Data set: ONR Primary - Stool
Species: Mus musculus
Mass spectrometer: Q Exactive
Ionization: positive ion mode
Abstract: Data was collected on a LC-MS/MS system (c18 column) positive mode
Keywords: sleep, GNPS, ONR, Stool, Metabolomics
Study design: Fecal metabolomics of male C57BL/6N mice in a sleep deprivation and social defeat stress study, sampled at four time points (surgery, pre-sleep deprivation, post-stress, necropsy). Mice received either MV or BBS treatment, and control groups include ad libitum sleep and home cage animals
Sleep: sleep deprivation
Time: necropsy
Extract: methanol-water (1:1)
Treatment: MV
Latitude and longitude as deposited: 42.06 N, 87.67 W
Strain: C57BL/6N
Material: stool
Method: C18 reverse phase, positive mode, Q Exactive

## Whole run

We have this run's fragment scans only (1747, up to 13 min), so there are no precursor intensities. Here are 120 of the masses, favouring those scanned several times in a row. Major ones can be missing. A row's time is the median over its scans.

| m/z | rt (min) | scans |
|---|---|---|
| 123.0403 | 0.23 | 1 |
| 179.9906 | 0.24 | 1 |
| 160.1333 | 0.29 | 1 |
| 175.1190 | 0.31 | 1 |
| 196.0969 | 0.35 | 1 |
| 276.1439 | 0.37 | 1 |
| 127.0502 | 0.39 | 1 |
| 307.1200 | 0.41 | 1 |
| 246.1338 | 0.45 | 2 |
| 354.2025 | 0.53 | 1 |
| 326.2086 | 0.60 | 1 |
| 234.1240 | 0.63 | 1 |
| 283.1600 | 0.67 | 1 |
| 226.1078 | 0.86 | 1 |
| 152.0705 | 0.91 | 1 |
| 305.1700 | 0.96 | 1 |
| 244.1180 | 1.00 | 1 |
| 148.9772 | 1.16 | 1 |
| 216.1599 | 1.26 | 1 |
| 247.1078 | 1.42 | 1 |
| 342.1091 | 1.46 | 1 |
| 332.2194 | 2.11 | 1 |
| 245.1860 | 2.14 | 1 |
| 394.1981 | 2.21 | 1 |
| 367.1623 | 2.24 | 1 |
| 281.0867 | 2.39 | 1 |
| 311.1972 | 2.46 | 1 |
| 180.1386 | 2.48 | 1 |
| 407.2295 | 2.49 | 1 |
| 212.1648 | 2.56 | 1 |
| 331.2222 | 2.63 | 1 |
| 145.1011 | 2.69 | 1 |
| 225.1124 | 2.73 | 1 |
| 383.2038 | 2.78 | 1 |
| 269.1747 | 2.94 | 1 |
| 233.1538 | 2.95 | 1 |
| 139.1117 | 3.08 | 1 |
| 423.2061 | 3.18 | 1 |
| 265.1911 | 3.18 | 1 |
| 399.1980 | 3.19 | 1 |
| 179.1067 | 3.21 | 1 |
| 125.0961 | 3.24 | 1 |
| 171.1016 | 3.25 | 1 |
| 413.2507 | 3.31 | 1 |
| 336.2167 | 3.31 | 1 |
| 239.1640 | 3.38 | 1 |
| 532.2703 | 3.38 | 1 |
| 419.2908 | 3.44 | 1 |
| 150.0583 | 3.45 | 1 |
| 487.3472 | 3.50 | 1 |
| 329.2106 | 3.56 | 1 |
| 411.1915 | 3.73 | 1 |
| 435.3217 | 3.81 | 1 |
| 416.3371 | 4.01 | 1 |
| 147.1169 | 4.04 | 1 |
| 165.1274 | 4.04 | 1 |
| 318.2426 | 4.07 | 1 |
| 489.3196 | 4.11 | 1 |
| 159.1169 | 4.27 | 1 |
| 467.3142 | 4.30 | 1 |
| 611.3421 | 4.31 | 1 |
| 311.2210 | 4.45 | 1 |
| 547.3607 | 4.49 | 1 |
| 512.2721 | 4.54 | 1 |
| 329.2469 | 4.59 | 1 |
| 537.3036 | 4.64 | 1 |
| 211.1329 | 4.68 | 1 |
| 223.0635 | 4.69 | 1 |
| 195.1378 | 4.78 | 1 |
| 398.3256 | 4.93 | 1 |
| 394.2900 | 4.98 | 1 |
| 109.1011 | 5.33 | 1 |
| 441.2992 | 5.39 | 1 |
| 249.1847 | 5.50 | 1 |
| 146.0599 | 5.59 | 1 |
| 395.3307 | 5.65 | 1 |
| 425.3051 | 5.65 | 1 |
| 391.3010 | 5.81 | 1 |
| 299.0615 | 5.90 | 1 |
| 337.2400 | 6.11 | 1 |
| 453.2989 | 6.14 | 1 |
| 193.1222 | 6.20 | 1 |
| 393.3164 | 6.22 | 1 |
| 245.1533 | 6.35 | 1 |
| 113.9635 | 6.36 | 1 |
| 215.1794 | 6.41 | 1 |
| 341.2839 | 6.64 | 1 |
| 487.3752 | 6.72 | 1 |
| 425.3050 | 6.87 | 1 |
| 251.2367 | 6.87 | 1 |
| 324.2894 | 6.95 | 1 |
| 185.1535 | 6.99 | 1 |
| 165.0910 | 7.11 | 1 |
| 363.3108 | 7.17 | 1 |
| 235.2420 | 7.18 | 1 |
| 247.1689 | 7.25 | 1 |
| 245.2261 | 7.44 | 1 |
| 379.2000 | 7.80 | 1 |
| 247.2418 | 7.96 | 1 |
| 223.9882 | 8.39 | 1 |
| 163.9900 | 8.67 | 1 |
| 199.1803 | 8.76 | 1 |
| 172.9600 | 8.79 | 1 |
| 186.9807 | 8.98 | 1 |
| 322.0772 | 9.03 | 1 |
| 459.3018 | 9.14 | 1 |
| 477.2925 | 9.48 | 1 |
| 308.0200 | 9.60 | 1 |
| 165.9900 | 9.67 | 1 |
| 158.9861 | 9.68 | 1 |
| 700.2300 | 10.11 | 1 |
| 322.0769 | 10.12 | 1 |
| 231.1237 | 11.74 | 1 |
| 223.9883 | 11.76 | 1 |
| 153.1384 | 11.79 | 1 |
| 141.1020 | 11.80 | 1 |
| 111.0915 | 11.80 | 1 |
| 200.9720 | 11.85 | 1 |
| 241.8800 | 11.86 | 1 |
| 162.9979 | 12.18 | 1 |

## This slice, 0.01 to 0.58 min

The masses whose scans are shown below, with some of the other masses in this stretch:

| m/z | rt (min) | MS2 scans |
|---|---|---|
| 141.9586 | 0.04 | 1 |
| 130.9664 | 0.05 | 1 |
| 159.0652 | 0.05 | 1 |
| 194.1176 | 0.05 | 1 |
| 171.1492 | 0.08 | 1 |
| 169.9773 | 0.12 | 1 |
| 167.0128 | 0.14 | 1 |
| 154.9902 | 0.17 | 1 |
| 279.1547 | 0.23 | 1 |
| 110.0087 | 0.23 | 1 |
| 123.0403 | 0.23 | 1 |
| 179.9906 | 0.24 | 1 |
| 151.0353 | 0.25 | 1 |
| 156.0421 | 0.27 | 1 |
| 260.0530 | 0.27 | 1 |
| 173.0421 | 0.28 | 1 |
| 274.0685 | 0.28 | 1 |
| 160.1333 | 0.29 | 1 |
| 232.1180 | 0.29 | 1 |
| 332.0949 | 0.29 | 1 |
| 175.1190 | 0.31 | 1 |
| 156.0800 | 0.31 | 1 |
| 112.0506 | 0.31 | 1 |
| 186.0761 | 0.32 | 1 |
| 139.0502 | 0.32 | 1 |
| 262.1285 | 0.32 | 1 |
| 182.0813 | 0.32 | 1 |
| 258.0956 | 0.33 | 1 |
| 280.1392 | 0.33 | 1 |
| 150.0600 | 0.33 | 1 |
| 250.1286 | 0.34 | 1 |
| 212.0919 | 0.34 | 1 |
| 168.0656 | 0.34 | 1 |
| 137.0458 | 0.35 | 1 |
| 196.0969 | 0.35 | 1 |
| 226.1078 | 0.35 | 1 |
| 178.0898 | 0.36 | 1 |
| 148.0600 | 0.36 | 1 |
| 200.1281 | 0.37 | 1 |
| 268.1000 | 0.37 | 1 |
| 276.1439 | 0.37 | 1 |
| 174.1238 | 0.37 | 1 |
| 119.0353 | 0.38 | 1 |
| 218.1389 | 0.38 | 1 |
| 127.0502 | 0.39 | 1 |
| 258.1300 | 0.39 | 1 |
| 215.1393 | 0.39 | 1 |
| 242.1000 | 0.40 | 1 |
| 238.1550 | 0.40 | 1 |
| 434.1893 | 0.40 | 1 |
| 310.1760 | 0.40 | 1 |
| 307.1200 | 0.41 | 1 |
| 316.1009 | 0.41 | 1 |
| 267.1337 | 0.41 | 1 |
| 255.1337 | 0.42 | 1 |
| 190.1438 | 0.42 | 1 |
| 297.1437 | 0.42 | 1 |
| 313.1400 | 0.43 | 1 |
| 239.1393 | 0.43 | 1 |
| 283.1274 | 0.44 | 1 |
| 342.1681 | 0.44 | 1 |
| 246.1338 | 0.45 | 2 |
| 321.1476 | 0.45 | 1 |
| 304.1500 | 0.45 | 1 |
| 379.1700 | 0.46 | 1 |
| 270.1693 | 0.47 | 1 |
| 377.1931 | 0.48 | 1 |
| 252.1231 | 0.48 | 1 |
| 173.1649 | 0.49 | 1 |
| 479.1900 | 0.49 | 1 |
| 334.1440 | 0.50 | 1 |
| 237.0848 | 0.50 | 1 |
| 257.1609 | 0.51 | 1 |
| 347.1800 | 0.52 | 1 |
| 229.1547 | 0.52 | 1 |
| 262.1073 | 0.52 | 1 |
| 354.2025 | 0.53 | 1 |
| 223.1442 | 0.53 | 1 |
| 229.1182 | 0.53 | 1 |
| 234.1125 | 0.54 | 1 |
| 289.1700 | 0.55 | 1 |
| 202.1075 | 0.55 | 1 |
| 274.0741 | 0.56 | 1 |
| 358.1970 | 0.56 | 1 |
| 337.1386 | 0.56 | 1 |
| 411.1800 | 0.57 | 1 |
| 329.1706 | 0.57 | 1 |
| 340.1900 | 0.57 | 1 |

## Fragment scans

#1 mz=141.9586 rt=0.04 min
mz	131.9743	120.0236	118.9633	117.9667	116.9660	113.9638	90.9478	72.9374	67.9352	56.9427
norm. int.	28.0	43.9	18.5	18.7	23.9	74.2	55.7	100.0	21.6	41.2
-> Reads as inorganic or metal-containing ion.

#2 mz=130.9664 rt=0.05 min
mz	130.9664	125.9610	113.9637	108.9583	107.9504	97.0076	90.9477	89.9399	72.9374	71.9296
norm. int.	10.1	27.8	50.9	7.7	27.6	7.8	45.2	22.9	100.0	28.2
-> Reads as inorganic or metal-containing ion.

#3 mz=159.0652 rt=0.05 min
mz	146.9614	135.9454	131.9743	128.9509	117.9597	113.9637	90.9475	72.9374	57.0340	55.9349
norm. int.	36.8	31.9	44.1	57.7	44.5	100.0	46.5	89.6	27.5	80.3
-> Reads as inorganic or metal-containing ion. A better scan would help confirm this.

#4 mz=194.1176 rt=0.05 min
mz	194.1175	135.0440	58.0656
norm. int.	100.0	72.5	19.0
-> Tentatively (4-carboxyphenyl)methyl-trimethylazanium, C[N+](C)(C)Cc1ccc(C(=O)O)cc1 or a related isomer (C11H16NO2, [M]+).
Possible structures for C11H16NO2 [M]+ (probability): 0.35 (4-carboxyphenyl)methyl-trimethylazanium, C[N+](C)(C)Cc1ccc(C(=O)O)cc1 | 0.06 (3-carboxyphenyl)methyl-trimethylazanium, C[N+](C)(C)Cc1cccc(C(=O)O)c1 | 0.59 none of these
Peak formulas, by exact mass: m/z 194.1175 precursor | m/z 135.0440 C8H7O2+ (C3H9N lost) | m/z 58.0656 C3H8N+

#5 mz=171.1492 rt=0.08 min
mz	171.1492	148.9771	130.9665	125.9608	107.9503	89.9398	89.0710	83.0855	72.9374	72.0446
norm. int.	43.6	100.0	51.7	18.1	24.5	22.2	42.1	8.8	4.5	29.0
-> Ion formula probably C9H19N2O+. Much of the strong signal is not assigned to this ion.

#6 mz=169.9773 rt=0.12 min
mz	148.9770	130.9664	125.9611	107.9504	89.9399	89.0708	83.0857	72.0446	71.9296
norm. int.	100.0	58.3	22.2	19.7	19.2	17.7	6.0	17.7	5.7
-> Reads as inorganic or metal-containing ion.

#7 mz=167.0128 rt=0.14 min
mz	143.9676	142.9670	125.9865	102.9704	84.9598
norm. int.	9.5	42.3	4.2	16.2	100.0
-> Reads as inorganic or metal-containing ion.

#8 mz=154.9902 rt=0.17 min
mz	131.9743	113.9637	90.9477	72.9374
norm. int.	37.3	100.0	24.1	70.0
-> Reads as inorganic or metal-containing ion.

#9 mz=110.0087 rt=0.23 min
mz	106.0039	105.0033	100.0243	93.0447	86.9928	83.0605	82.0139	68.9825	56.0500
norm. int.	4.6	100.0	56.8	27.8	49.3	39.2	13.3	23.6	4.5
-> Probably not a sample metabolite as such: magnesium adduct ion, MgC3H4NO2+.

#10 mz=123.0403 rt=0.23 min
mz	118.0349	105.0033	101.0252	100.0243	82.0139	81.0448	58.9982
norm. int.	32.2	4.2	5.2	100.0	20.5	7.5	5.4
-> Probably not a sample metabolite as such: magnesium adduct ion, MgC4H7N2O+.

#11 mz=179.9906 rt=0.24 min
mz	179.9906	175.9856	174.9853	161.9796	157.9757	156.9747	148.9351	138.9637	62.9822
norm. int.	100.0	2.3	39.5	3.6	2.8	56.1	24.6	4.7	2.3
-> Reads as inorganic or metal-containing ion.

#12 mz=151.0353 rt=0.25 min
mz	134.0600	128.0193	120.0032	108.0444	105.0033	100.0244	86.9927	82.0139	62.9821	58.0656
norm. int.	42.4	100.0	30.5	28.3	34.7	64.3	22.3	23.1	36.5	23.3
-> Probably not a sample metabolite as such: magnesium adduct ion, MgC5H7N2O2+.

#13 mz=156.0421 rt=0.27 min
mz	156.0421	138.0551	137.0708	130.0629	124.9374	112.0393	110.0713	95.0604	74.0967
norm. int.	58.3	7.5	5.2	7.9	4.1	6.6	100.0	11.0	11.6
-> Reads as inorganic or metal-containing ion. A better scan would help confirm this.

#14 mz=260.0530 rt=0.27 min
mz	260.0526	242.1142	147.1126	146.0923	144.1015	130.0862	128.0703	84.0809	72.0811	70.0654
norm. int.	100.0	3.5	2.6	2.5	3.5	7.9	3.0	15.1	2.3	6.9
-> Likely formula C8H15NO6 ([M+K]+, ion C8H15KNO6+). This ion alone may not settle the call.
Peak formulas, by exact mass: m/z 260.0526 precursor | m/z 130.0862 C6H12NO2+ | m/z 128.0703 C6H10NO2+ | m/z 84.0809 C5H10N+ | m/z 72.0811 C4H10N+ | m/z 70.0654 C4H8N+

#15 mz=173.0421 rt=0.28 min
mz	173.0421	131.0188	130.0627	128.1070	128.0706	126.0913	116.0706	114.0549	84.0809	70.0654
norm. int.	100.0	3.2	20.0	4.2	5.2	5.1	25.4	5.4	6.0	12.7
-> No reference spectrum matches. Formula: undetermined.

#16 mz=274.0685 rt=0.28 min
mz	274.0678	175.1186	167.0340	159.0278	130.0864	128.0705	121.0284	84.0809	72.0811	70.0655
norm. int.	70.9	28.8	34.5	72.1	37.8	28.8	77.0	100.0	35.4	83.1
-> Ion formula probably C12H13NNaO5+.
Possible structures for C12H13NO5 [M+Na]+ (probability): 0.45 2-(phenylcarbonylamino)pentanedioic acid, O=C(O)CCC(NC(=O)c1ccccc1)C(=O)O | 0.55 none of these
Peak formulas, by exact mass: m/z 274.0678 precursor | m/z 167.0340 C8H7O4+ | m/z 128.0705 C6H10NO2+ | m/z 121.0284 C7H5O2+ | m/z 84.0809 C5H10N+ | m/z 72.0811 C4H10N+ | m/z 70.0655 C4H8N+

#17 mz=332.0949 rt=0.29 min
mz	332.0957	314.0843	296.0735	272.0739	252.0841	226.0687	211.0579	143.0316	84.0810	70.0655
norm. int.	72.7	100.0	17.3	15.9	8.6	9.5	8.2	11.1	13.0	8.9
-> Likely formula C11H19NO9 ([M+Na]+, ion C11H19NNaO9+).
Possible structures for C11H19NO9 [M+Na]+ (probability): 0.28 N-acetylneuraminate, CC(=O)NC1C(O)CC(O)(C(=O)O)OC1C(O)C(O)CO | 0.08 CC(=O)NC(O)(CC(=O)C(=O)O)CC(O)C(O)C(O)CO | 0.07 CC(=O)N(O)C1C(O)CC(O)(C(=O)O)OC1CC(O)CO | 0.07 CC(=O)NC1CC(O)(C(=O)O)OC(C(O)C(O)CO)C1O | 0.50 none of these
Peak formulas, by exact mass: m/z 332.0957 precursor | m/z 314.0843 C11H17NNaO8+ (H2O lost) | m/z 272.0739 C9H15NNaO7+ (C2H4O2 lost) | m/z 252.0841 C10H15NNaO5+ (CH4O4 lost) | m/z 226.0687 C8H13NNaO5+ | m/z 211.0579 C8H12NaO5+ | m/z 143.0316 C4H8NaO4+ | m/z 84.0810 C5H10N+ | m/z 70.0655 C4H8N+

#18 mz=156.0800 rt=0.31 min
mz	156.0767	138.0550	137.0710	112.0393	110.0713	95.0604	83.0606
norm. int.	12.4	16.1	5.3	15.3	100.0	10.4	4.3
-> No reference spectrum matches. Formula: undetermined.

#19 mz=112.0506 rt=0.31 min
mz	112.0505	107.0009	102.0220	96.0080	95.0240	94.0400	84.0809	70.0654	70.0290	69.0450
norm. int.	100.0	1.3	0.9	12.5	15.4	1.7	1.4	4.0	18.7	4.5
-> Likely Cytosine, N=c1ccnc(O)[nH]1 (C4H5N3O, [M+H]+).
Possible structures for C4H5N3O [M+H]+ (probability): 0.72 Cytosine, N=c1ccnc(O)[nH]1 | 0.04 Isocytosine, Nc1nc(=O)cc[nH]1 | 0.24 none of these
Peak formulas, by exact mass: m/z 112.0505 precursor | m/z 95.0240 C4H3N2O+ (NH3 lost) | m/z 94.0400 C4H4N3+ (H2O lost) | m/z 70.0290 C3H4NO+ (CH2N2 lost) | m/z 69.0450 C3H5N2+ (HNCO lost)

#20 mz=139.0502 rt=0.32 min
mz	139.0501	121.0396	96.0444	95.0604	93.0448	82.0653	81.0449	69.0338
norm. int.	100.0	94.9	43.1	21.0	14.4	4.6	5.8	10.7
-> [M+H]+ of C6H6N2O2; best candidate, uncertain: Urocanic acid, O=C(O)C=Cc1cnc[nH]1.
Possible structures for C6H6N2O2 [M+H]+ (probability): 0.67 Urocanic acid, O=C(O)C=Cc1cnc[nH]1 | 0.33 none of these
Peak formulas, by exact mass: m/z 139.0501 precursor | m/z 121.0396 C6H5N2O+ (H2O lost) | m/z 96.0444 C5H6NO+ (HNCO lost) | m/z 95.0604 C5H7N2+ (CO2 lost) | m/z 93.0448 C5H5N2+ (CH2O2 lost) | m/z 81.0449 C4H5N2+ (C2H2O2 lost) | m/z 69.0338 C4H5O+ (C2H2N2O lost)

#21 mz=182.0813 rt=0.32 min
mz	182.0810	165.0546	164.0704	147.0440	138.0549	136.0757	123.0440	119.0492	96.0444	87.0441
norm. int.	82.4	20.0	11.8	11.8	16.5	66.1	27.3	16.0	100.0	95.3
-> [M+H]+ of C9H11NO3; best candidate, uncertain: Tyrosine, NC(Cc1ccc(O)cc1)C(=O)O.
Possible structures for C9H11NO3 [M+H]+ (probability): 0.65 Tyrosine, NC(Cc1ccc(O)cc1)C(=O)O | 0.35 none of these
Peak formulas, by exact mass: m/z 182.0810 precursor | m/z 165.0546 C9H9O3+ (NH3 lost) | m/z 164.0704 C9H10NO2+ (H2O lost) | m/z 147.0440 C9H7O2+ (H2O + NH3 lost) | m/z 138.0549 C7H8NO2+ (C2H4O lost) | m/z 136.0757 C8H10NO+ (CH2O2 lost) | m/z 123.0440 C7H7O2+ (C2H5NO lost) | m/z 119.0492 C8H7O+ (CH5NO2 lost) | m/z 96.0444 C5H6NO+ (C4H6O2 lost) | m/z 87.0441 C4H7O2+ (C5H5NO lost)

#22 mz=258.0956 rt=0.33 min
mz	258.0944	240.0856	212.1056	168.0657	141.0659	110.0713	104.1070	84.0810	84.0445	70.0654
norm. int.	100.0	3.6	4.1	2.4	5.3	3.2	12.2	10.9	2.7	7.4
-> Ion formula probably C9H17NNaO6+. This ion alone may not settle the call.
Peak formulas, by exact mass: m/z 258.0944 precursor | m/z 168.0657 C8H10NO3+ | m/z 104.1070 C5H14NO+ | m/z 84.0810 C5H10N+ | m/z 84.0445 C4H6NO+ | m/z 70.0654 C4H8N+

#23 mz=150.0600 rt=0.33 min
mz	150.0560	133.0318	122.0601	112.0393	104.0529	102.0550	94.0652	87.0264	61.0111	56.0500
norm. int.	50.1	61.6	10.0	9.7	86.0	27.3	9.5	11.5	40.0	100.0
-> Likely formula C5H11NO2S ([M+H]+, ion C5H12NO2S+). Likely class: Carboxylic acids and derivatives.
Possible structures for C5H11NO2S [M+H]+ (probability): 0.15 Methionine, CSCCC(N)C(=O)O | 0.85 none of these
Peak formulas, by exact mass: m/z 133.0318 C5H9O2S+ (NH3 lost) | m/z 104.0529 C4H10NS+ (CH2O2 lost) | m/z 102.0550 C4H8NO2+ (CH4S lost) | m/z 87.0264 C4H7S+ (CH5NO2 lost) | m/z 61.0111 C2H5S+ (C3H7NO2 lost) | m/z 56.0500 C3H6N+ (C2H6O2S lost)

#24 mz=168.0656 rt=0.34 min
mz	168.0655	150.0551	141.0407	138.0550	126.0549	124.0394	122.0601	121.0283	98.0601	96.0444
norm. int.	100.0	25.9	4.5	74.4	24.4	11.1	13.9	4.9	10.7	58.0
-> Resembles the [M+H-2H2O]+ spectrum of N-acetylglucosamine (CC(=O)NC1C(O)OC(CO)C(O)C1O, m/z 186.0761); the precursor differs by -H2O. (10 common, 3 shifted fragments) Ion formula C8H10NO3+. The formula is firmer than the structure.
Peak formulas, by exact mass: m/z 168.0655 precursor | m/z 150.0551 C8H8NO2+ (H2O lost) | m/z 138.0550 C7H8NO2+ (CH2O lost) | m/z 126.0549 C6H8NO2+ (C2H2O lost) | m/z 98.0601 C5H8NO+ (C3H2O2 lost) | m/z 96.0444 C5H6NO+ (C3H4O2 lost)

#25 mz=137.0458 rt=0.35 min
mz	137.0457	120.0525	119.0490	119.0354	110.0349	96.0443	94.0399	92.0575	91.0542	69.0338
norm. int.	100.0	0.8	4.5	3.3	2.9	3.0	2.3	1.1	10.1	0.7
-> Ion formula C5H5N4O+; adduct and structure open.

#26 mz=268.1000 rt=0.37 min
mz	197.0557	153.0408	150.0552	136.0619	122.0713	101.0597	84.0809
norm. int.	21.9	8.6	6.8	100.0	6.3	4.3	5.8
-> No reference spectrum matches. Formula: undetermined. Small ions: 84.0809 C5H10N+.

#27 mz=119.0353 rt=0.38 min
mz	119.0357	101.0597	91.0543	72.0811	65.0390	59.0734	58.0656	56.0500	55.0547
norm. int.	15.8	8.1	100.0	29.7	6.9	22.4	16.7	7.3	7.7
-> Ion formula C5H3N4+; adduct and structure open. This ion alone may not settle the call.

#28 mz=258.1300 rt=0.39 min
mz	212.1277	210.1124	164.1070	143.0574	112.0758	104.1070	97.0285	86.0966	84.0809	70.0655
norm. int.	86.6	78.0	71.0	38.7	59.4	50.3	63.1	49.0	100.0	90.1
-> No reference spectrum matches. Formula: undetermined. Small ions: 104.1070 C5H14NO+, 86.0966 C5H12N+, 84.0809 C5H10N+, 70.0655 C4H8N+. Commonly read as 104.1070 (choline), 86.0966 (leucine or isoleucine immonium), 84.0809 (lysine or pipecolate immonium), though other structures fit.

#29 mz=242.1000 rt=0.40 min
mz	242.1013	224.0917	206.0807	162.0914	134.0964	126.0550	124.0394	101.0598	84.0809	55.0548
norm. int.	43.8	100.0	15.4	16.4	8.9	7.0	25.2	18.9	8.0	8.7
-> Ion formula C9H17NNaO5+; adduct and structure open. This ion alone may not settle the call.

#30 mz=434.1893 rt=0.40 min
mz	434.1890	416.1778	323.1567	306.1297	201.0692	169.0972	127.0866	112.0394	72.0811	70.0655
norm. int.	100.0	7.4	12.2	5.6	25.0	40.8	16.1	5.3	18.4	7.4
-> Likely formula C17H31N5O4S2 ([M+H]+, ion C17H32N5O4S2+). Likely class: Carboxylic acids and derivatives.
Peak formulas, by exact mass: m/z 434.1890 precursor | m/z 416.1778 C17H30N5O3S2+ (H2O lost) | m/z 323.1567 C12H27N4O2S2+ | m/z 306.1297 C12H24N3O2S2+ | m/z 169.0972 C8H13N2O2+ | m/z 127.0866 C6H11N2O+ | m/z 112.0394 C5H6NO2+ | m/z 72.0811 C4H10N+ | m/z 70.0655 C4H8N+

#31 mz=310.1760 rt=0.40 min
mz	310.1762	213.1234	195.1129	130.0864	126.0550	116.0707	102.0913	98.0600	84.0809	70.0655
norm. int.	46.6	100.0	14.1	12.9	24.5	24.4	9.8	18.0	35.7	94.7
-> Likely Pro-Pro-Pro, O=C(O)C1CCCN1C(=O)C1CCCN1C(=O)C1CCCN1 or a close isomer (C15H23N3O4, [M+H]+). Likely class: Polypeptides.
Peak formulas, by exact mass: m/z 310.1762 precursor | m/z 213.1234 C10H17N2O3+ (C5H7NO lost) | m/z 195.1129 C10H15N2O2+ | m/z 130.0864 C6H12NO2+ | m/z 126.0550 C6H8NO2+ | m/z 116.0707 C5H10NO2+ | m/z 102.0913 C5H12NO+ | m/z 98.0600 C5H8NO+ | m/z 84.0809 C5H10N+ | m/z 70.0655 C4H8N+

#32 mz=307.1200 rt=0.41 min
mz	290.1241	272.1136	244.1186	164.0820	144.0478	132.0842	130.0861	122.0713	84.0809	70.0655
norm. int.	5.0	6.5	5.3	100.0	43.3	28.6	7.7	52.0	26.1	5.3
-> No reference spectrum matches. Formula: undetermined. Small ions: 122.0713 C6H8N3+, 84.0809 C5H10N+, 70.0655 C4H8N+. Commonly read as 84.0809 (lysine or pipecolate immonium), though other structures fit.

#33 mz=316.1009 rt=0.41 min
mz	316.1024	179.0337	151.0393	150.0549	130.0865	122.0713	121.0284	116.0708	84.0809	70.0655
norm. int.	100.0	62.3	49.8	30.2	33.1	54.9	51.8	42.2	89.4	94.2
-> Ion formula probably C13H18NO8+.
Possible structures for C13H19NO9 [M+H-H2O]+ (probability): 0.12 5-N-Acetyl-9-O-acetyl-2-deoxy-2,3-didehydro-neuraminic acid, CC(=O)NC1C(O)C=C(C(=O)O)OC1C(O)C(O)COC(C)=O | 0.88 none of these
Peak formulas, by exact mass: m/z 316.1024 precursor | m/z 179.0337 C9H7O4+ | m/z 151.0393 C8H7O3+ | m/z 150.0549 C8H8NO2+ | m/z 130.0865 C6H12NO2+ | m/z 121.0284 C7H5O2+ | m/z 116.0708 C5H10NO2+ | m/z 84.0809 C5H10N+ | m/z 70.0655 C4H8N+

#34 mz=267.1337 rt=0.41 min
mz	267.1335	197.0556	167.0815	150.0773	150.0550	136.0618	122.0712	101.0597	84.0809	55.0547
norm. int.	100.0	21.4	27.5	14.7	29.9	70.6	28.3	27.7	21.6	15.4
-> Ion formula C13H19N2O4+; adduct and structure open. This ion alone may not settle the call.
Peak formulas, by exact mass: m/z 267.1335 precursor | m/z 197.0556 C8H9N2O4+ (C5H10 lost) | m/z 167.0815 C8H11N2O2+ | m/z 150.0550 C8H8NO2+ | m/z 101.0597 C5H9O2+ | m/z 84.0809 C5H10N+ | m/z 55.0547 C4H7+

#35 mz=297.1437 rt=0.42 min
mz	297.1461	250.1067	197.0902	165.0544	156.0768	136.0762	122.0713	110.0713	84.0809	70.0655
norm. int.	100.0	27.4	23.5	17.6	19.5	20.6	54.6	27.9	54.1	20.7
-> Ion formula probably C14H21N2O5+. A better scan would help confirm this.
Peak formulas, by exact mass: m/z 297.1461 precursor | m/z 250.1067 C13H16NO4+ (CH5NO lost) | m/z 165.0544 C9H9O3+ | m/z 136.0762 C8H10NO+ | m/z 84.0809 C5H10N+ | m/z 70.0655 C4H8N+

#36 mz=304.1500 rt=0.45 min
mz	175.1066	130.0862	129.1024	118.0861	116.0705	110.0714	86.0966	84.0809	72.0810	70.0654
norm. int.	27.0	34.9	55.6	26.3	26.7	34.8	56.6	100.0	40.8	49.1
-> Likely formula C12H21N3O6 ([M+H]+, ion C12H22N3O6+).
Peak formulas, by exact mass: m/z 130.0862 C6H12NO2+ | m/z 129.1024 C6H13N2O+ | m/z 118.0861 C5H12NO2+ | m/z 116.0705 C5H10NO2+ | m/z 110.0714 C5H8N3+ | m/z 86.0966 C5H12N+ | m/z 84.0809 C5H10N+ | m/z 72.0810 C4H10N+ | m/z 70.0654 C4H8N+

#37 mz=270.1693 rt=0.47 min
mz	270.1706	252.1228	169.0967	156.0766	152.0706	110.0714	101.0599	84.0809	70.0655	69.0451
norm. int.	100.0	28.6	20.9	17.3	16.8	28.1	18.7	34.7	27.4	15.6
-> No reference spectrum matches. Formula: undetermined. Small ions: 152.0706 C8H10NO2+, 110.0714 C5H8N3+, 101.0599 C5H9O2+, 84.0809 C5H10N+, 70.0655 C4H8N+, 69.0451 C3H5N2+. Commonly read as 110.0714 (histidine immonium), 84.0809 (lysine or pipecolate immonium), 70.0655 (proline immonium), though other structures fit.

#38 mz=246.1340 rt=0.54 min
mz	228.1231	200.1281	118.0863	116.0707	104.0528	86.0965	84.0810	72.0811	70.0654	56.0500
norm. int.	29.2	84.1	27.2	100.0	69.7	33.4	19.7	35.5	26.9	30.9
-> Likely formula C11H19NO5 ([M+H]+, ion C11H20NO5+). Likely class: Carboxylic acids and derivatives.
Peak formulas, by exact mass: m/z 228.1231 C11H18NO4+ (H2O lost) | m/z 200.1281 C10H18NO3+ (CH2O2 lost) | m/z 118.0863 C5H12NO2+ | m/z 116.0707 C5H10NO2+ | m/z 86.0965 C5H12N+ | m/z 84.0810 C5H10N+ | m/z 72.0811 C4H10N+ | m/z 70.0654 C4H8N+ | m/z 56.0500 C3H6N+

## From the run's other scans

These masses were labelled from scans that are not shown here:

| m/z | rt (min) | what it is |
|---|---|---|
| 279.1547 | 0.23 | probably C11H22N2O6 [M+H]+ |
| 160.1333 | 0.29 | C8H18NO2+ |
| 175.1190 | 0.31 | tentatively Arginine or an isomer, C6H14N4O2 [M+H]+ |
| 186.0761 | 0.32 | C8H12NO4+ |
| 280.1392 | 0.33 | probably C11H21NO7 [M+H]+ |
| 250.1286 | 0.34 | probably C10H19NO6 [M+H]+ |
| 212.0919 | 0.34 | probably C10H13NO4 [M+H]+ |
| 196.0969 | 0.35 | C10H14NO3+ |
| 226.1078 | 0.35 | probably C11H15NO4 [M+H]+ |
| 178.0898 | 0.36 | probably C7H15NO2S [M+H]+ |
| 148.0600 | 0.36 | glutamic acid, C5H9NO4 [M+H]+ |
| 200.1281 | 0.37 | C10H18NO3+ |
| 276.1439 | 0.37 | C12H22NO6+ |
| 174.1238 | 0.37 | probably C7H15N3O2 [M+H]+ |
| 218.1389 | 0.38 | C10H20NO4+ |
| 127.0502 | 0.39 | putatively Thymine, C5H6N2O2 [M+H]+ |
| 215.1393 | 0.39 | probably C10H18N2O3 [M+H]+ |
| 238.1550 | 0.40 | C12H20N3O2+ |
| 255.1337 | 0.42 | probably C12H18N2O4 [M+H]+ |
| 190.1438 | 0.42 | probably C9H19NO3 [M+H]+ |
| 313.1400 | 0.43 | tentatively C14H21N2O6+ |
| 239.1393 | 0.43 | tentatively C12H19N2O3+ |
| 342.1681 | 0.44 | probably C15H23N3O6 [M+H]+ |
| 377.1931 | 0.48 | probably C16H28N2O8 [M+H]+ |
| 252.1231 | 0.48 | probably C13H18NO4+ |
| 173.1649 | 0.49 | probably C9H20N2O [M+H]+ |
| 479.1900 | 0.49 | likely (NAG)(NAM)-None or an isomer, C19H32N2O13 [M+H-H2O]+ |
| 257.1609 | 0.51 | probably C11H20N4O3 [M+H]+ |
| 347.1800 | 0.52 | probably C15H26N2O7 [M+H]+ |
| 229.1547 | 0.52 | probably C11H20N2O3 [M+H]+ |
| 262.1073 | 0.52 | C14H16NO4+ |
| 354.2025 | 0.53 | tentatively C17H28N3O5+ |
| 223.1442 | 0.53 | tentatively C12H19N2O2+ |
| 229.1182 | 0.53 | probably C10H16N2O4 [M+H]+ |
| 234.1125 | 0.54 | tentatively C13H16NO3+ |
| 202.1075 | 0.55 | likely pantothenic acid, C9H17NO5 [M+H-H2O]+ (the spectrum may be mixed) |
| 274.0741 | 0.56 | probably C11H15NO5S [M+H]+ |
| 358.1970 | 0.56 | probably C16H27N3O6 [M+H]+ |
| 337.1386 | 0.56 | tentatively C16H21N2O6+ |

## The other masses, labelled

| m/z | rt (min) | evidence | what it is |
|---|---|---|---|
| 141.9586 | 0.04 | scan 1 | probably an inorganic or metal-containing ion |
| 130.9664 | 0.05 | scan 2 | probably an inorganic or metal-containing ion |
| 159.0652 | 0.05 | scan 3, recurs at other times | probably an inorganic or metal-containing ion (perhaps background, or a peak's tail) |
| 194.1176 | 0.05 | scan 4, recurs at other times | tentatively (4-carboxyphenyl)methyl-trimethylazanium or an isomer, C11H16NO2 [M]+, usually a lab contaminant (perhaps background, or a peak's tail) |
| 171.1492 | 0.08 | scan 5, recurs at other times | tentatively C9H19N2O+ (the spectrum may be mixed) (perhaps background, or a peak's tail) |
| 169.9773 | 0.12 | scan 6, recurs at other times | probably an inorganic or metal-containing ion (perhaps background, or a peak's tail) |
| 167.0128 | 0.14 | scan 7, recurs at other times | probably an inorganic or metal-containing ion (perhaps background, or a peak's tail) |
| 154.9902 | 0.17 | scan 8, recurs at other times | probably an inorganic or metal-containing ion (perhaps background, or a peak's tail) |
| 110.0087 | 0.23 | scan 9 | probably a magnesium adduct ion |
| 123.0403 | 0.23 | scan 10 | probably a magnesium adduct ion |
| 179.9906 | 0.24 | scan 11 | probably an inorganic or metal-containing ion |
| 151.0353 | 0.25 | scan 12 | probably a magnesium adduct ion |
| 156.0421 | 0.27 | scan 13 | probably an inorganic or metal-containing ion |
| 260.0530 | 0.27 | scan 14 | probably C8H15NO6 [M+K]+ |
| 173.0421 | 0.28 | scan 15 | unknown |
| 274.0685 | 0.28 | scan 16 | tentatively C12H13NNaO5+ |
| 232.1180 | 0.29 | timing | probably [M+H-H2O]+ of the molecule that gives 250.1286 (C10H19NO6) |
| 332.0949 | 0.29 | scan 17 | probably C11H19NO9 [M+Na]+ |
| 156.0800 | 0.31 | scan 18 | unknown |
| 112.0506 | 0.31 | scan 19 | likely Cytosine, C4H5N3O [M+H]+ |
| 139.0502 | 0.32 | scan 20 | tentatively Urocanic acid, C6H6N2O2 [M+H]+ |
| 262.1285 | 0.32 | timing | probably [M+H-H2O]+ of the molecule that gives 280.1392 (C11H21NO7) |
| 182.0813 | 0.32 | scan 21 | tentatively Tyrosine, C9H11NO3 [M+H]+ |
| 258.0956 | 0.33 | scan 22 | tentatively C9H17NNaO6+ |
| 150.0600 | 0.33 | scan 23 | probably C5H11NO2S [M+H]+ |
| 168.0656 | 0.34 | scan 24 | C8H10NO3+ |
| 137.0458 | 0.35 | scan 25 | probably C5H5N4O+ |
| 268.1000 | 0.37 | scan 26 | unknown |
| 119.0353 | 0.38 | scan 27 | probably C5H3N4+ |
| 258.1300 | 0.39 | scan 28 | unknown |
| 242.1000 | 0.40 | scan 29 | probably C9H17NNaO5+ |
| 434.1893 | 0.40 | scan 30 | probably C17H31N5O4S2 [M+H]+ |
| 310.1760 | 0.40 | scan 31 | likely Pro-Pro-Pro or an isomer, C15H23N3O4 [M+H]+ |
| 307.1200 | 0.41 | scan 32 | unknown |
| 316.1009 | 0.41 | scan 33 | tentatively C13H18NO8+ |
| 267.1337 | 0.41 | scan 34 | probably C13H19N2O4+ |
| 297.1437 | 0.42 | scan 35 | tentatively C14H21N2O5+ |
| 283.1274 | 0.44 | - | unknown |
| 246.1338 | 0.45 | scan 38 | probably C11H19NO5 [M+H]+ |
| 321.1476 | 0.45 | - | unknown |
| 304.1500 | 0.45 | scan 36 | probably C12H21N3O6 [M+H]+ |
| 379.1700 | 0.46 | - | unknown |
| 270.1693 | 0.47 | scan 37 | unknown |
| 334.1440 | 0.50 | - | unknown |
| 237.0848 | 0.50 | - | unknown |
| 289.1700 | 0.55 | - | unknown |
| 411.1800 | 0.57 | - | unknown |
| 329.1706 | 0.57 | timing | probably [M+H-H2O]+ of the molecule that gives 347.1800 (C15H26N2O7) |
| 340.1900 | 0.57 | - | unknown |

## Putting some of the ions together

- At 0.33 min, 2 masses probably come from one molecule, C11H21NO7: 280.1392 [M+H]+ and 262.1285 [M+H-H2O]+.
- At 0.34 min, 2 masses probably come from one molecule, C10H19NO6: 250.1286 [M+H]+ and 232.1180 [M+H-H2O]+.
- At 0.52 min, 2 masses probably come from one molecule, C15H26N2O7: 347.1800 [M+H]+ and 329.1706 [M+H-H2O]+.